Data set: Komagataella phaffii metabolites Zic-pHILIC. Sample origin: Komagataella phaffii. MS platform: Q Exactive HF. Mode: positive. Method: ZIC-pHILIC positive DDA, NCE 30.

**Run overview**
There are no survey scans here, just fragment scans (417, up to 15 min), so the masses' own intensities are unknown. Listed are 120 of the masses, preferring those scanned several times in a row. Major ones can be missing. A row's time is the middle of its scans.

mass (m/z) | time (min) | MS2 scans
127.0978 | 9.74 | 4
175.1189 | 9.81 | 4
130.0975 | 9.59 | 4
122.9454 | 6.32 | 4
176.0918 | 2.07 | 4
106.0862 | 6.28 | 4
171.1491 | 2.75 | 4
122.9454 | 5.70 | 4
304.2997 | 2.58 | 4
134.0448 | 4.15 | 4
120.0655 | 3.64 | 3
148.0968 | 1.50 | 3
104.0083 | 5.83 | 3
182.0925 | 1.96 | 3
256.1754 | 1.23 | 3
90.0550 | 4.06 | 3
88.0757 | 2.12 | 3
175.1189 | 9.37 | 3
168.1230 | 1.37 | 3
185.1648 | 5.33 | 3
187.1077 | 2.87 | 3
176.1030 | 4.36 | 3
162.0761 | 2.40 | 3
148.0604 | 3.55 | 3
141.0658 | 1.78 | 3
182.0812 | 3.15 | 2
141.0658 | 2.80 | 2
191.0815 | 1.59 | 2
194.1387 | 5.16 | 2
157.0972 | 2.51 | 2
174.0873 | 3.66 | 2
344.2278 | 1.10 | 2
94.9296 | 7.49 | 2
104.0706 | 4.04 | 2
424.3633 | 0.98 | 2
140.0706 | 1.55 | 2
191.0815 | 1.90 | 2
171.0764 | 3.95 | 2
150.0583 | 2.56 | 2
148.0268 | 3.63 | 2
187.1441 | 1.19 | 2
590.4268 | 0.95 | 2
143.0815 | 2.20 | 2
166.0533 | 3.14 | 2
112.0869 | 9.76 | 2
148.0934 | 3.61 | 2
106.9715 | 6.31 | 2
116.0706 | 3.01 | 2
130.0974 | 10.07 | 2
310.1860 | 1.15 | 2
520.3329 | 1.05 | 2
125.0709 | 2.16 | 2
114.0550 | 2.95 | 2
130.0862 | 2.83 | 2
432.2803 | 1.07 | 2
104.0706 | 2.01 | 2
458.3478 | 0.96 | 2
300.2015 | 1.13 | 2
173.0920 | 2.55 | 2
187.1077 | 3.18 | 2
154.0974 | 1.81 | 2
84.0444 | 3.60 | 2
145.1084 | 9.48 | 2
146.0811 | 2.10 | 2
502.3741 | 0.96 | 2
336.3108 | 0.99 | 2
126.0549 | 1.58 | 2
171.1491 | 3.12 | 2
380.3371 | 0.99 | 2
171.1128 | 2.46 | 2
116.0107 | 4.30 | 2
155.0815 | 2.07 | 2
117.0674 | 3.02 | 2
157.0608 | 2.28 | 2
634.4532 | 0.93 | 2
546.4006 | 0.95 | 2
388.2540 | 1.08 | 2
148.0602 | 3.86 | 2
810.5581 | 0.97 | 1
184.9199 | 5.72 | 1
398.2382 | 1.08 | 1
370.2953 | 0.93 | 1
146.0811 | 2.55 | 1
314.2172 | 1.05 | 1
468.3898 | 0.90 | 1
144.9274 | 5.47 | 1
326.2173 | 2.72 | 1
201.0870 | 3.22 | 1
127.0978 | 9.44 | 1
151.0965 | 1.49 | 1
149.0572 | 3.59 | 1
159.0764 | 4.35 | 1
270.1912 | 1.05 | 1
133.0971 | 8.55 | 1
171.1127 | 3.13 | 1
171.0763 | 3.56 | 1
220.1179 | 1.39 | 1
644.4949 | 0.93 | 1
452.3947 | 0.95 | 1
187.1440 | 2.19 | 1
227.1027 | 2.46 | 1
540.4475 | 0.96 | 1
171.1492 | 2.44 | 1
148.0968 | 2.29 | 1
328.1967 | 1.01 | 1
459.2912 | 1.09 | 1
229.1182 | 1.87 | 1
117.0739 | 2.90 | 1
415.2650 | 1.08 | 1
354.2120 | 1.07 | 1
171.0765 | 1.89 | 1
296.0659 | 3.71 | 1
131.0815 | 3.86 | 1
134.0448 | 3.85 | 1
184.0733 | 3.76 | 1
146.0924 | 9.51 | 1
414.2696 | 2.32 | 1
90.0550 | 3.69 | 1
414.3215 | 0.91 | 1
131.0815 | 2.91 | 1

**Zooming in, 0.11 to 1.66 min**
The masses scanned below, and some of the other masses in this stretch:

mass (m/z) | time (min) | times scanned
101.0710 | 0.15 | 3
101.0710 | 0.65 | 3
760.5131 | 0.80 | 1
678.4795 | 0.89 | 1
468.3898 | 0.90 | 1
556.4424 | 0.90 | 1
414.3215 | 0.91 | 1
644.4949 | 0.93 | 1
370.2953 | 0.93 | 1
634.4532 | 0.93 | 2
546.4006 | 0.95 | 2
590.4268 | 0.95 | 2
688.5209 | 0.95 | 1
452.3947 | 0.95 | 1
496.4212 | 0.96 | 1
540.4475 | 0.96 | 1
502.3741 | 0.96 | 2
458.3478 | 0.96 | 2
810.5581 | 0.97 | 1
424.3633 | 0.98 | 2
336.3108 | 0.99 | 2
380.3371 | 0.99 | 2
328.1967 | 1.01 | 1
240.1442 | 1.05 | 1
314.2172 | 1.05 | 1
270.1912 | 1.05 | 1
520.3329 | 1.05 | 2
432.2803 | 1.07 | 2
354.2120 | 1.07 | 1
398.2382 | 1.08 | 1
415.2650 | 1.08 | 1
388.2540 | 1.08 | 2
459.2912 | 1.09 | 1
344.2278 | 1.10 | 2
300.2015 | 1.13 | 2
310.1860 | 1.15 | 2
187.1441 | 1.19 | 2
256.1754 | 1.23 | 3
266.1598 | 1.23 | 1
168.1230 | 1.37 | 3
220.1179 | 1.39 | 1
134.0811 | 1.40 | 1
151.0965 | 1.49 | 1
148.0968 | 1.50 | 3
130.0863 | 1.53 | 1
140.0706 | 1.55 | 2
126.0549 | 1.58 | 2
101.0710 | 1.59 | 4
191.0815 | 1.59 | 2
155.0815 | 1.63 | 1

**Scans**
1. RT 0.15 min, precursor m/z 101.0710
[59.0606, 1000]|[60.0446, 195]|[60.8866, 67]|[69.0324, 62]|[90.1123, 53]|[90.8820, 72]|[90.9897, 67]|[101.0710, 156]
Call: Composition C4H9N2O+; not identified further. Confidence 0.99.
Peak formulas, by exact mass: 59.0606: C2H7N2+ loss of C2H2O; 60.0446: C2H6NO+ loss of C2H3N; 101.0710: precursor

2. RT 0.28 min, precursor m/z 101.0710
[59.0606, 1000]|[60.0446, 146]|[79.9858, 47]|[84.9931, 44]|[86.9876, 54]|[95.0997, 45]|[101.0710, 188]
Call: Likely formula C4H8N2O ([M+H]+, ion C4H9N2O+). Confidence 0.86.
Peak formulas, by exact mass: 59.0606: C2H7N2+ loss of C2H2O; 60.0446: C2H6NO+ loss of C2H3N; 101.0710: precursor
Possible structures for C4H8N2O [M+H]+ (probability): N-(methyliminomethyl)acetamide, CN=CNC(C)=O, p=0.08; N-(1-aminoethenyl)acetamide, C=C(N)NC(C)=O, p=0.04; none of these, p=0.88

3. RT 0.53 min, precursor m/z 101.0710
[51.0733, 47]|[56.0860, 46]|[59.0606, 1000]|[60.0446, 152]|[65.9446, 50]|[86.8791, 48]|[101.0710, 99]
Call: Composition C4H9N2O+; not identified further. Confidence 0.99.
Peak formulas, by exact mass: 59.0606: C2H7N2+ loss of C2H2O; 60.0446: C2H6NO+ loss of C2H3N; 101.0710: precursor

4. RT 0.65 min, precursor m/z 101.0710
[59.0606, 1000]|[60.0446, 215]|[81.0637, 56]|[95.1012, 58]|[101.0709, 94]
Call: Likely formula C4H8N2O ([M+H]+, ion C4H9N2O+). Confidence 0.86.
Peak formulas, by exact mass: 59.0606: C2H7N2+ loss of C2H2O; 60.0446: C2H6NO+ loss of C2H3N; 101.0709: precursor
Possible structures for C4H8N2O [M+H]+ (probability): N-(methyliminomethyl)acetamide, CN=CNC(C)=O, p=0.08; N-(1-aminoethenyl)acetamide, C=C(N)NC(C)=O, p=0.04; none of these, p=0.88

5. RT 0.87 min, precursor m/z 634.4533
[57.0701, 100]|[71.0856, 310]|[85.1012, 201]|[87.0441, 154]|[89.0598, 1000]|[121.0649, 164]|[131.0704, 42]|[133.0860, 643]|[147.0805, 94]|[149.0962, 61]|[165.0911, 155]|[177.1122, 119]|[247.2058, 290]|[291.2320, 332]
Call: [M+NH4]+ of Nonoxynol-9 (C33H60O10); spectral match. CCCCCCCCCc1ccc(OCCOCCOCCOCCOCCOCCOCCOCCOCCO)cc1. (Benzenoids / Phenol ethers).
Peak formulas, by exact mass: 57.0701: C4H9+; 71.0856: C5H11+; 85.1012: C6H13+; 87.0441: C4H7O2+; 89.0598: C4H9O2+; 121.0649: C8H9O+; 131.0704: C6H11O3+; 133.0860: C6H13O3+; 147.0805: C10H11O+; 149.0962: C10H13O+; 165.0911: C10H13O2+; 177.1122: C8H17O4+; 247.2058: C17H27O+; 291.2320: C19H31O2+

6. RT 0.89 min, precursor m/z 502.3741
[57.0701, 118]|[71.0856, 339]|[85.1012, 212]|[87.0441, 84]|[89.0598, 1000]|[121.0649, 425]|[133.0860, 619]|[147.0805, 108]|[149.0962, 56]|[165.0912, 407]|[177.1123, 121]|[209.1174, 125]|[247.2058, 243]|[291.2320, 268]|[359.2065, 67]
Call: Likely formula C27H48O7 ([M+NH4]+, ion C27H52NO7+). Confidence 0.98. Class: Benzene and substituted derivatives.
Peak formulas, by exact mass: 57.0701: C4H9+; 71.0856: C5H11+; 85.1012: C6H13+; 87.0441: C4H7O2+; 121.0649: C8H9O+; 147.0805: C10H11O+; 149.0962: C10H13O+; 165.0912: C10H13O2+; 209.1174: C12H17O3+; 247.2058: C17H27O+; 359.2065: C18H31O7+
Possible structures for C27H48O7 [M+NH4]+ (probability): CCCCCCC(C)(C)c1ccc(OCCOCCOCCOCCOCCOCCO)cc1, p=0.21; CCCCCCCCCc1ccc(OCCOCCOCCOCCOCCOCCO)cc1, p=0.14; none of these, p=0.65

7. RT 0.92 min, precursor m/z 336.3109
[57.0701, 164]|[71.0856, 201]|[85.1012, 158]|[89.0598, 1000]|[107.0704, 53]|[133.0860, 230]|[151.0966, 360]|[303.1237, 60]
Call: [M+NH4]+ of C18H38O4; a weak lead is Triethylene Glycol Monododecyl Ether, CCCCCCCCCCCCOCCOCCOCCO or something close to it. Confidence 0.70. Class: Organooxygen compounds.
Peak formulas, by exact mass: 57.0701: C4H9+; 71.0856: C5H11+; 85.1012: C6H13+; 107.0704: C4H11O3+; 151.0966: C6H15O4+

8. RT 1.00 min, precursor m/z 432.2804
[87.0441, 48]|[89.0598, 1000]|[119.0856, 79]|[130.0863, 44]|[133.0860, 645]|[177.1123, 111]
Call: [M+NH4]+ of C18H38O10, probably Nonaethylene glycol, OCCOCCOCCOCCOCCOCCOCCOCCOCCO. Confidence 0.86. Class: Organooxygen compounds.
Peak formulas, by exact mass: 87.0441: C4H7O2+; 89.0598: C4H9O2+; 119.0856: C9H11+; 133.0860: C6H13O3+; 177.1123: C8H17O4+
Possible structures for C18H38O10 [M+NH4]+ (probability): Nonaethylene glycol, OCCOCCOCCOCCOCCOCCOCCOCCOCCO, p=0.86; none of these, p=0.14

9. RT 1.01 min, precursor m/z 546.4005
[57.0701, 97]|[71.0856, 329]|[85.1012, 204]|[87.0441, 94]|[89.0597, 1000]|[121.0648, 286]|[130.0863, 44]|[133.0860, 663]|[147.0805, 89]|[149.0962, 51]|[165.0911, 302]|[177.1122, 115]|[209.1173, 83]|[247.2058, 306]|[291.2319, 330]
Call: [M+NH4]+ of C29H52O8; a weak lead is CCCCCCCCCc1ccc(OCCOCCOCCOCCOCCOCCOCCO)cc1 or something close to it. Confidence 0.52. Class: Benzene and substituted derivatives.
Peak formulas, by exact mass: 57.0701: C4H9+; 71.0856: C5H11+; 85.1012: C6H13+; 87.0441: C4H7O2+; 121.0648: C8H9O+; 147.0805: C10H11O+; 149.0962: C10H13O+; 165.0911: C10H13O2+; 209.1173: C12H17O3+; 247.2058: C17H27O+; 291.2319: C19H31O2+
Possible structures for C29H52O8 [M+NH4]+ (probability): CCCCCCCCCc1ccc(OCCOCCOCCOCCOCCOCCOCCO)cc1, p=0.22; CCCCCCC(C)(C)c1ccc(OCCOCCOCCOCCOCCOCCOCCO)cc1, p=0.18; none of these, p=0.60

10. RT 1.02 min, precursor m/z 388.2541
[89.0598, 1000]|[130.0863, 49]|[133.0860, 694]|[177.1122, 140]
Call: [M+NH4]+ of C16H34O9: Octaethylene glycol, OCCOCCOCCOCCOCCOCCOCCOCCO. Confidence 0.91. Class: Organooxygen compounds.
Peak formulas, by exact mass: 89.0598: C4H9O2+; 133.0860: C6H13O3+; 177.1122: C8H17O4+
Possible structures for C16H34O9 [M+NH4]+ (probability): Octaethylene glycol, OCCOCCOCCOCCOCCOCCOCCOCCO, p=0.91; none of these, p=0.09

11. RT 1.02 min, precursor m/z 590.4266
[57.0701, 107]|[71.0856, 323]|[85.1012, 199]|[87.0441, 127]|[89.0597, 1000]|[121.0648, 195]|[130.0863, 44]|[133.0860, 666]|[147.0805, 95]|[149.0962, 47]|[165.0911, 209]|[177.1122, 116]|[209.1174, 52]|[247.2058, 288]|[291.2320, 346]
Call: [M+NH4]+ of C31H56O9; a weak lead is CCCCCCCCCc1ccc(OCCOCCOCCOCCOCCOCCOCCOCCO)cc1 or something close to it. Confidence 0.52. Class: Phenol ethers.
Peak formulas, by exact mass: 57.0701: C4H9+; 71.0856: C5H11+; 85.1012: C6H13+; 87.0441: C4H7O2+; 121.0648: C8H9O+; 147.0805: C10H11O+; 149.0962: C10H13O+; 165.0911: C10H13O2+; 209.1174: C12H17O3+; 247.2058: C17H27O+; 291.2320: C19H31O2+
Possible structures for C31H56O9 [M+NH4]+ (probability): CCCCCCCCCc1ccc(OCCOCCOCCOCCOCCOCCOCCOCCO)cc1, p=0.30; CCCCCCC(C)(C)c1ccc(OCCOCCOCCOCCOCCOCCOCCOCCO)cc1, p=0.20; none of these, p=0.50

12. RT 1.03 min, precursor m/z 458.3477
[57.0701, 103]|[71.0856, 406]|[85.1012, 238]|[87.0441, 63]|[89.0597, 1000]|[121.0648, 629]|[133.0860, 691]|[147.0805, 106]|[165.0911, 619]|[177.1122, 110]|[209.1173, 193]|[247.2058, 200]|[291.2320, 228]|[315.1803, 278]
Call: Likely formula C25H44O6 ([M+NH4]+, ion C25H48NO6+). Confidence 0.97. Class: Benzene and substituted derivatives.
Peak formulas, by exact mass: 57.0701: C4H9+; 71.0856: C5H11+; 85.1012: C6H13+; 87.0441: C4H7O2+; 121.0648: C8H9O+; 147.0805: C10H11O+; 165.0911: C10H13O2+; 209.1173: C12H17O3+; 247.2058: C17H27O+; 315.1803: C16H27O6+
Possible structures for C25H44O6 [M+NH4]+ (probability): CCCCCCC(C)(C)c1ccc(OCCOCCOCCOCCOCCO)cc1, p=0.28; CCCCCCCCCc1ccc(OCCOCCOCCOCCOCCO)cc1, p=0.14; none of these, p=0.58

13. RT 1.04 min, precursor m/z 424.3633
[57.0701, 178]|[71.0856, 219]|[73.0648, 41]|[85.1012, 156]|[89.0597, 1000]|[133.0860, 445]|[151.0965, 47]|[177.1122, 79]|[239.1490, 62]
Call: [M+NH4]+ of C22H46O6; a weak lead is Laureth-5, CCCCCCCCCCCCOCCOCCOCCOCCOCCO or something close to it. Confidence 0.69. Class: Organooxygen compounds.
Peak formulas, by exact mass: 57.0701: C4H9+; 71.0856: C5H11+; 73.0648: C4H9O+; 85.1012: C6H13+; 151.0965: C6H15O4+; 239.1490: C10H23O6+

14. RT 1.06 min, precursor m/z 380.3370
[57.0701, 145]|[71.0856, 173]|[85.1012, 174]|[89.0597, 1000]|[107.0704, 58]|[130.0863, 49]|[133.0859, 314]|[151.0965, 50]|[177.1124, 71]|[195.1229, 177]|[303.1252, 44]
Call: [M+NH4]+ of C20H42O5; probably 3,6,9,12-Tetraoxatetracosan-1-ol, CCCCCCCCCCCCOCCOCCOCCOCCO or a near isomer. Confidence 0.80. Class: Organooxygen compounds.
Peak formulas, by exact mass: 57.0701: C4H9+; 71.0856: C5H11+; 85.1012: C6H13+; 107.0704: C4H11O3+; 151.0965: C6H15O4+; 195.1229: C8H19O5+

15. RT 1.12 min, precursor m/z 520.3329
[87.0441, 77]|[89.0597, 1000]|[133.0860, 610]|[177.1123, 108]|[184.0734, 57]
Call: Level 2: undecaethylene glycol | C22H46O12 | [M+NH4]+ | OCCOCCOCCOCCOCCOCCOCCOCCOCCOCCOCCO. (Organic oxygen compounds > Organooxygen compounds).
Peak formulas, by exact mass: 87.0441: C4H7O2+; 89.0597: C4H9O2+; 133.0860: C6H13O3+; 177.1123: C8H17O4+

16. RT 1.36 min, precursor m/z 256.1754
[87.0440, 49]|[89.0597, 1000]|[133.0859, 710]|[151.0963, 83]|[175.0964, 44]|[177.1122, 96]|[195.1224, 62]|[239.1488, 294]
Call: [M+NH4]+ of C10H22O6, probably pentaethylene glycol, OCCOCCOCCOCCOCCO. Confidence 0.90. Class: Organooxygen compounds.
Peak formulas, by exact mass: 87.0440: C4H7O2+; 89.0597: C4H9O2+; 133.0859: C6H13O3+; 151.0963: C6H15O4+; 175.0964: C8H15O4+; 177.1122: C8H17O4+; 195.1224: C8H19O5+ loss of C2H7NO; 239.1488: C10H23O6+ loss of NH3
Possible structures for C10H22O6 [M+NH4]+ (probability): pentaethylene glycol, OCCOCCOCCOCCOCCO, p=0.90; none of these, p=0.10

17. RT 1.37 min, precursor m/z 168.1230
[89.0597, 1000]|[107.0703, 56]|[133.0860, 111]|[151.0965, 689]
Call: [M+NH4]+ of C6H14O4, probably Triethylene glycol, OCCOCCOCCO. Confidence 0.81. Class: Organooxygen compounds.
Peak formulas, by exact mass: 89.0597: C4H9O2+; 107.0703: C4H11O3+ loss of C2H7NO; 133.0860: C6H13O3+ loss of H2O + NH3; 151.0965: C6H15O4+ loss of NH3
Possible structures for C6H14O4 [M+NH4]+ (probability): Triethylene glycol, OCCOCCOCCO, p=0.81; none of these, p=0.19

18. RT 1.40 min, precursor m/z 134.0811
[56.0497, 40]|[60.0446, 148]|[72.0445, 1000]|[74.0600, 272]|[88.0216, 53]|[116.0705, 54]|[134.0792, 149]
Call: Likely formula C5H11NO3 ([M+H]+, ion C5H12NO3+). Confidence 0.99.
Peak formulas, by exact mass: 56.0497: C3H6N+ loss of C2H6O3; 60.0446: C2H6NO+ loss of C3H6O2; 72.0445: C3H6NO+ loss of C2H6O2; 74.0600: C3H8NO+ loss of C2H4O2; 116.0705: C5H10NO2+ loss of H2O

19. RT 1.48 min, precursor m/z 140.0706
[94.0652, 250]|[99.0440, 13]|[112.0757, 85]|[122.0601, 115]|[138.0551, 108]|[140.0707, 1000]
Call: Composition C7H10NO2+; not identified further. Confidence 1.00.
Peak formulas, by exact mass: 94.0652: C6H8N+ loss of CH2O2; 99.0440: C5H7O2+ loss of C2H3N; 112.0757: C6H10NO+ loss of CO; 122.0601: C7H8NO+ loss of H2O; 140.0707: precursor

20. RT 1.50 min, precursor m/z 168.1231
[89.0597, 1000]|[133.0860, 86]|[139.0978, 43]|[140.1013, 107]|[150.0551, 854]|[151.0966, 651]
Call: Tentatively Triethylene glycol, OCCOCCOCCO (C6H14O4, [M+NH4]+). Confidence 0.57. Class: Organooxygen compounds.
Peak formulas, by exact mass: 89.0597: C4H9O2+; 133.0860: C6H13O3+ loss of H2O + NH3; 151.0966: C6H15O4+ loss of NH3
Possible structures for C6H14O4 [M+NH4]+ (probability): Triethylene glycol, OCCOCCOCCO, p=0.57; none of these, p=0.43

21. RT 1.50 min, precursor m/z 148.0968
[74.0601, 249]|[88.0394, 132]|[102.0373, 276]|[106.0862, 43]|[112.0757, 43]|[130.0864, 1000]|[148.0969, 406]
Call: Composition C6H14NO3+; not identified further. Confidence 0.98. Class: Carboxylic acids and derivatives. A better scan would help confirm this.
Peak formulas, by exact mass: 74.0601: C3H8NO+ loss of C3H6O2; 88.0394: C3H6NO2+ loss of C3H8O; 106.0862: C4H12NO2+ loss of C2H2O; 112.0757: C6H10NO+ loss of 2 H2O; 130.0864: C6H12NO2+ loss of H2O; 148.0969: precursor

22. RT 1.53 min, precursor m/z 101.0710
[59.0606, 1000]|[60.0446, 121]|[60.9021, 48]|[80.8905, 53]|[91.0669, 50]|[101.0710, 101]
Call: Likely formula C4H8N2O ([M+H]+, ion C4H9N2O+). Confidence 0.77.
Peak formulas, by exact mass: 59.0606: C2H7N2+ loss of C2H2O; 60.0446: C2H6NO+ loss of C2H3N; 101.0710: precursor

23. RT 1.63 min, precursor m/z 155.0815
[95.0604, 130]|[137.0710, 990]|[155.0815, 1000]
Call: Likely formula C7H10N2O2 ([M+H]+, ion C7H11N2O2+). Confidence 0.96.
Peak formulas, by exact mass: 95.0604: C5H7N2+ loss of C2H4O2; 137.0710: C7H9N2O+ loss of H2O; 155.0815: precursor

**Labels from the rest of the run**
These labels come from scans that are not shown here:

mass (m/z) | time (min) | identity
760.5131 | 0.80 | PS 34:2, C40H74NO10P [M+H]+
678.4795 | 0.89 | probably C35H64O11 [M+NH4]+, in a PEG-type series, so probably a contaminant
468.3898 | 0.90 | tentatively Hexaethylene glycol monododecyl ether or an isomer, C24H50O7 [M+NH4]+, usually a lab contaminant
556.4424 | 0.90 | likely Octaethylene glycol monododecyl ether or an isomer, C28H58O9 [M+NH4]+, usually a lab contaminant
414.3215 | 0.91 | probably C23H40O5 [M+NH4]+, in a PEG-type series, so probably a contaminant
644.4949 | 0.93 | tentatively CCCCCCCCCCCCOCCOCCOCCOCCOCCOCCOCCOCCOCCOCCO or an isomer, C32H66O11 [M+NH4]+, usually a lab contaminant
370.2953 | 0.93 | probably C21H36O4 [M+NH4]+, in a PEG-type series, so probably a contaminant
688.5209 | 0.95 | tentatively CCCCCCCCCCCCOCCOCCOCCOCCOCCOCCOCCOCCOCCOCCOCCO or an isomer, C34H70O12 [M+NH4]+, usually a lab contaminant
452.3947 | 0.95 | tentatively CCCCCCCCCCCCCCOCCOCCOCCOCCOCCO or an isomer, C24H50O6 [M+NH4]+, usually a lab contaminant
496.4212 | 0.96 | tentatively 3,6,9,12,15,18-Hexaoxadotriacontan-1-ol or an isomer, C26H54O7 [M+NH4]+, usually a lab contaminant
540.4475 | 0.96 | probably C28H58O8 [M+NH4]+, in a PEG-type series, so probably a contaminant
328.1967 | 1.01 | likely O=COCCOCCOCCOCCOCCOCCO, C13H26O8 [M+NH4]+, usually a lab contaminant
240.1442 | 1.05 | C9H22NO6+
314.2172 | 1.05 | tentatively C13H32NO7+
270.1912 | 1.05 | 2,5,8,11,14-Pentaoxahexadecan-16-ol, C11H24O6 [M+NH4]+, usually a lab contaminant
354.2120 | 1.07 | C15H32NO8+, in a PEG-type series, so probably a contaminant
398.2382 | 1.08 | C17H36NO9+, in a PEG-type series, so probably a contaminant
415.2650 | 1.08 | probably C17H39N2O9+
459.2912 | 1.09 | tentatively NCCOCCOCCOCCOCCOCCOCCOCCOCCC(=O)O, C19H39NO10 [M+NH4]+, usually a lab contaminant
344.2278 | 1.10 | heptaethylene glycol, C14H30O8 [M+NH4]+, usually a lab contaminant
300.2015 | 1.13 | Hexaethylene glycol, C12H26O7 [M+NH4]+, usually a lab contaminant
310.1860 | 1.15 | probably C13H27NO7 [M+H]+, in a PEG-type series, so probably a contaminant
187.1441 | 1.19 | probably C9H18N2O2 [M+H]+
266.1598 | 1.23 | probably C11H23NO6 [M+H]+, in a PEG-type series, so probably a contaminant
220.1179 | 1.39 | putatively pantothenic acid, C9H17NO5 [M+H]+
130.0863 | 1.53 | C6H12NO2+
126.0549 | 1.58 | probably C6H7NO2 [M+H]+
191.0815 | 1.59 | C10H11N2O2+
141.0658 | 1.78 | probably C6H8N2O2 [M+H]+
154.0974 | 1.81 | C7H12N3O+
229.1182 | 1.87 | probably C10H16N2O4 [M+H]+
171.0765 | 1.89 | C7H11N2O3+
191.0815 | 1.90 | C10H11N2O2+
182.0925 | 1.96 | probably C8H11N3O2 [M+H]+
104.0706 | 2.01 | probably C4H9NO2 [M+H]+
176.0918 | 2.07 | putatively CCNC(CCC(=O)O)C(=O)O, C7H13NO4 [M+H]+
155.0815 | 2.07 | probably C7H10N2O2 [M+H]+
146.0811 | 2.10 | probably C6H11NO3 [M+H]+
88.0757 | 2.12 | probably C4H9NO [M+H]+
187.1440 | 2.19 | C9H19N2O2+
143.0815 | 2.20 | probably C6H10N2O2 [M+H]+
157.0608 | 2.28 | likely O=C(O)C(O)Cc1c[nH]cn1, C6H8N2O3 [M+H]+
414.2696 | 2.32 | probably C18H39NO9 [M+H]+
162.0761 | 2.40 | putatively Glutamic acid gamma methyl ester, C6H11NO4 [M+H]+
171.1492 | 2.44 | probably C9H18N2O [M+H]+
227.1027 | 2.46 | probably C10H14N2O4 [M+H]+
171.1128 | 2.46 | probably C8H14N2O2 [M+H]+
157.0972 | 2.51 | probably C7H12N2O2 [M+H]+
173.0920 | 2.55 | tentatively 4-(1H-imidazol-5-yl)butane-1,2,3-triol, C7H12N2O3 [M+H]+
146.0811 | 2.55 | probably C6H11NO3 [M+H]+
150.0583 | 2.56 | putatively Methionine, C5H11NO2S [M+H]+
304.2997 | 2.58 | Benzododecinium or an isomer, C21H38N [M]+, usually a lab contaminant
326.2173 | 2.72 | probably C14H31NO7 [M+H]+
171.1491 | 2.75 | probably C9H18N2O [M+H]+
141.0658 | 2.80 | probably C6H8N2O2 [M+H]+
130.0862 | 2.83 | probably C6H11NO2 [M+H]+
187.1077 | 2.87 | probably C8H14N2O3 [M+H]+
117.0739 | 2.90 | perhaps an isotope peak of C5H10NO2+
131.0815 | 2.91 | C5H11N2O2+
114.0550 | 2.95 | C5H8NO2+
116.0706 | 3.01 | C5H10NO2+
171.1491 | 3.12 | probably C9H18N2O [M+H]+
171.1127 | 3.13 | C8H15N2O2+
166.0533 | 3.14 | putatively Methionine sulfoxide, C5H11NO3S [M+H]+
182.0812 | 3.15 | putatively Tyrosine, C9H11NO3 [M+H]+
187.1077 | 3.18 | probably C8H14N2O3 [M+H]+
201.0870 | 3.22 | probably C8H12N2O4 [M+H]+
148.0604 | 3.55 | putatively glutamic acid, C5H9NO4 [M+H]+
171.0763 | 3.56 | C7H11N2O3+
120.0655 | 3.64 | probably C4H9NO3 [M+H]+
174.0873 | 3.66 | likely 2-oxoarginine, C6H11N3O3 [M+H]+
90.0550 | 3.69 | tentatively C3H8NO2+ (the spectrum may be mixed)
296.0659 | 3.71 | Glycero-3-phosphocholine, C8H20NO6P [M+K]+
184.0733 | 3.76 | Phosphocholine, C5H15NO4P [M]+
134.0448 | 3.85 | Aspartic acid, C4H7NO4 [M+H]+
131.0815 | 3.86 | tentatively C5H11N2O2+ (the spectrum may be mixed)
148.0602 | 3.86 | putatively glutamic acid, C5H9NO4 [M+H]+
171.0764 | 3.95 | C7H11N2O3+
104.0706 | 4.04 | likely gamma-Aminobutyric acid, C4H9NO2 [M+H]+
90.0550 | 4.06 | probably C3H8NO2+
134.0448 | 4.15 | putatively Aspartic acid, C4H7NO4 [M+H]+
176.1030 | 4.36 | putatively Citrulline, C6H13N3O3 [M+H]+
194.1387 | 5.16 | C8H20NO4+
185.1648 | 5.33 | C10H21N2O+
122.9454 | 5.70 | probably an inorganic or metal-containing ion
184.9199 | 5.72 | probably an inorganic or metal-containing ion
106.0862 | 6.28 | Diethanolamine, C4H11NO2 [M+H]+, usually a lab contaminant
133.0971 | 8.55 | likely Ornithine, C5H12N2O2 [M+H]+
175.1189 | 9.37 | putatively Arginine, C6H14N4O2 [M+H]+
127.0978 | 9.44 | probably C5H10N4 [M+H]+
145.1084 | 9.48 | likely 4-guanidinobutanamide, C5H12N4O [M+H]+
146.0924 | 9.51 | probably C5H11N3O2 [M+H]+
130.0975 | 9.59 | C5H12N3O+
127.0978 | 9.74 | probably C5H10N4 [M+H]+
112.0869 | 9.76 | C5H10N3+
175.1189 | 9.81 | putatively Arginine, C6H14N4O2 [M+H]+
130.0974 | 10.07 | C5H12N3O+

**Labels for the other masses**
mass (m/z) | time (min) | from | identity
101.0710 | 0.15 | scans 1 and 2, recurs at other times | probably C4H8N2O [M+H]+ (perhaps background, or a peak's tail)
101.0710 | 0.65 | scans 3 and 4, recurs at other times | probably C4H8N2O [M+H]+ (perhaps background, or a peak's tail)
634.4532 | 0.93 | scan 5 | putatively Nonoxynol-9, C33H60O10 [M+NH4]+, usually a lab contaminant
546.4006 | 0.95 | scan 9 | tentatively CCCCCCCCCc1ccc(OCCOCCOCCOCCOCCOCCOCCO)cc1 or an isomer, C29H52O8 [M+NH4]+, usually a lab contaminant
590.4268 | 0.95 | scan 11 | tentatively CCCCCCCCCc1ccc(OCCOCCOCCOCCOCCOCCOCCOCCO)cc1 or an isomer, C31H56O9 [M+NH4]+, usually a lab contaminant
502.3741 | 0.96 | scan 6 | probably C27H48O7 [M+NH4]+, in a PEG-type series, so probably a contaminant
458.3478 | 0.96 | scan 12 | probably C25H44O6 [M+NH4]+, in a PEG-type series, so probably a contaminant
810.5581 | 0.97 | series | probably a PEG-type polymer or detergent, one of a series 44.026 Da apart in neutral mass
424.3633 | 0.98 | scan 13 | tentatively Laureth-5 or an isomer, C22H46O6 [M+NH4]+, usually a lab contaminant
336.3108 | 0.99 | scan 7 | tentatively Triethylene Glycol Monododecyl Ether or an isomer, C18H38O4 [M+NH4]+, usually a lab contaminant
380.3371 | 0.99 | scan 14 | likely 3,6,9,12-Tetraoxatetracosan-1-ol or an isomer, C20H42O5 [M+NH4]+, usually a lab contaminant
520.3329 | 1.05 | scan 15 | putatively undecaethylene glycol, C22H46O12 [M+NH4]+, usually a lab contaminant
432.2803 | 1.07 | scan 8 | likely Nonaethylene glycol, C18H38O10 [M+NH4]+, usually a lab contaminant
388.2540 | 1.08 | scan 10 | Octaethylene glycol, C16H34O9 [M+NH4]+, usually a lab contaminant
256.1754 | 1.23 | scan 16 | likely pentaethylene glycol, C10H22O6 [M+NH4]+, usually a lab contaminant
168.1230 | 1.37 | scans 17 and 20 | likely Triethylene glycol, C6H14O4 [M+NH4]+, usually a lab contaminant
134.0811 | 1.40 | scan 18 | probably C5H11NO3 [M+H]+
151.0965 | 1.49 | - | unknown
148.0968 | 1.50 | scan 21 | probably C6H14NO3+
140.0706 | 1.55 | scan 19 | C7H10NO2+
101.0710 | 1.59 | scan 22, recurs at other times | probably C4H8N2O [M+H]+ (perhaps background, or a peak's tail)
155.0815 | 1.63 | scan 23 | probably C7H10N2O2 [M+H]+
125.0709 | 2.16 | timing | probably [M+H-H2O]+ of the molecule that gives 143.0815 (C6H10N2O2)
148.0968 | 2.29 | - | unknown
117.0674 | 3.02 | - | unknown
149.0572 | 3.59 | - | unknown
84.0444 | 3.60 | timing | probably [M+H-2H2O]+ of the molecule that gives 120.0655 (C4H9NO3)
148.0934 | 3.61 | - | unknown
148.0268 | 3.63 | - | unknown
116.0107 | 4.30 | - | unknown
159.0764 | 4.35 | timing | probably [M+H-NH3]+ of the molecule that gives 176.1030 (putatively Citrulline)
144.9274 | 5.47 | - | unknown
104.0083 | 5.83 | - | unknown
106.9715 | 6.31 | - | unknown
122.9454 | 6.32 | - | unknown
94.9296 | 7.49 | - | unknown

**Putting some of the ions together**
- At 2.20 min, 2 masses probably come from one molecule, C6H10N2O2: 143.0815 [M+H]+ and 125.0709 [M+H-H2O]+.
- At 3.64 min, 2 masses probably come from one molecule, C4H9NO3: 120.0655 [M+H]+ and 84.0444 [M+H-2H2O]+.
- At 4.36 min, 2 masses probably come from one molecule, putatively Citrulline (C6H13N3O3): 176.1030 [M+H]+ and 159.0764 [M+H-NH3]+.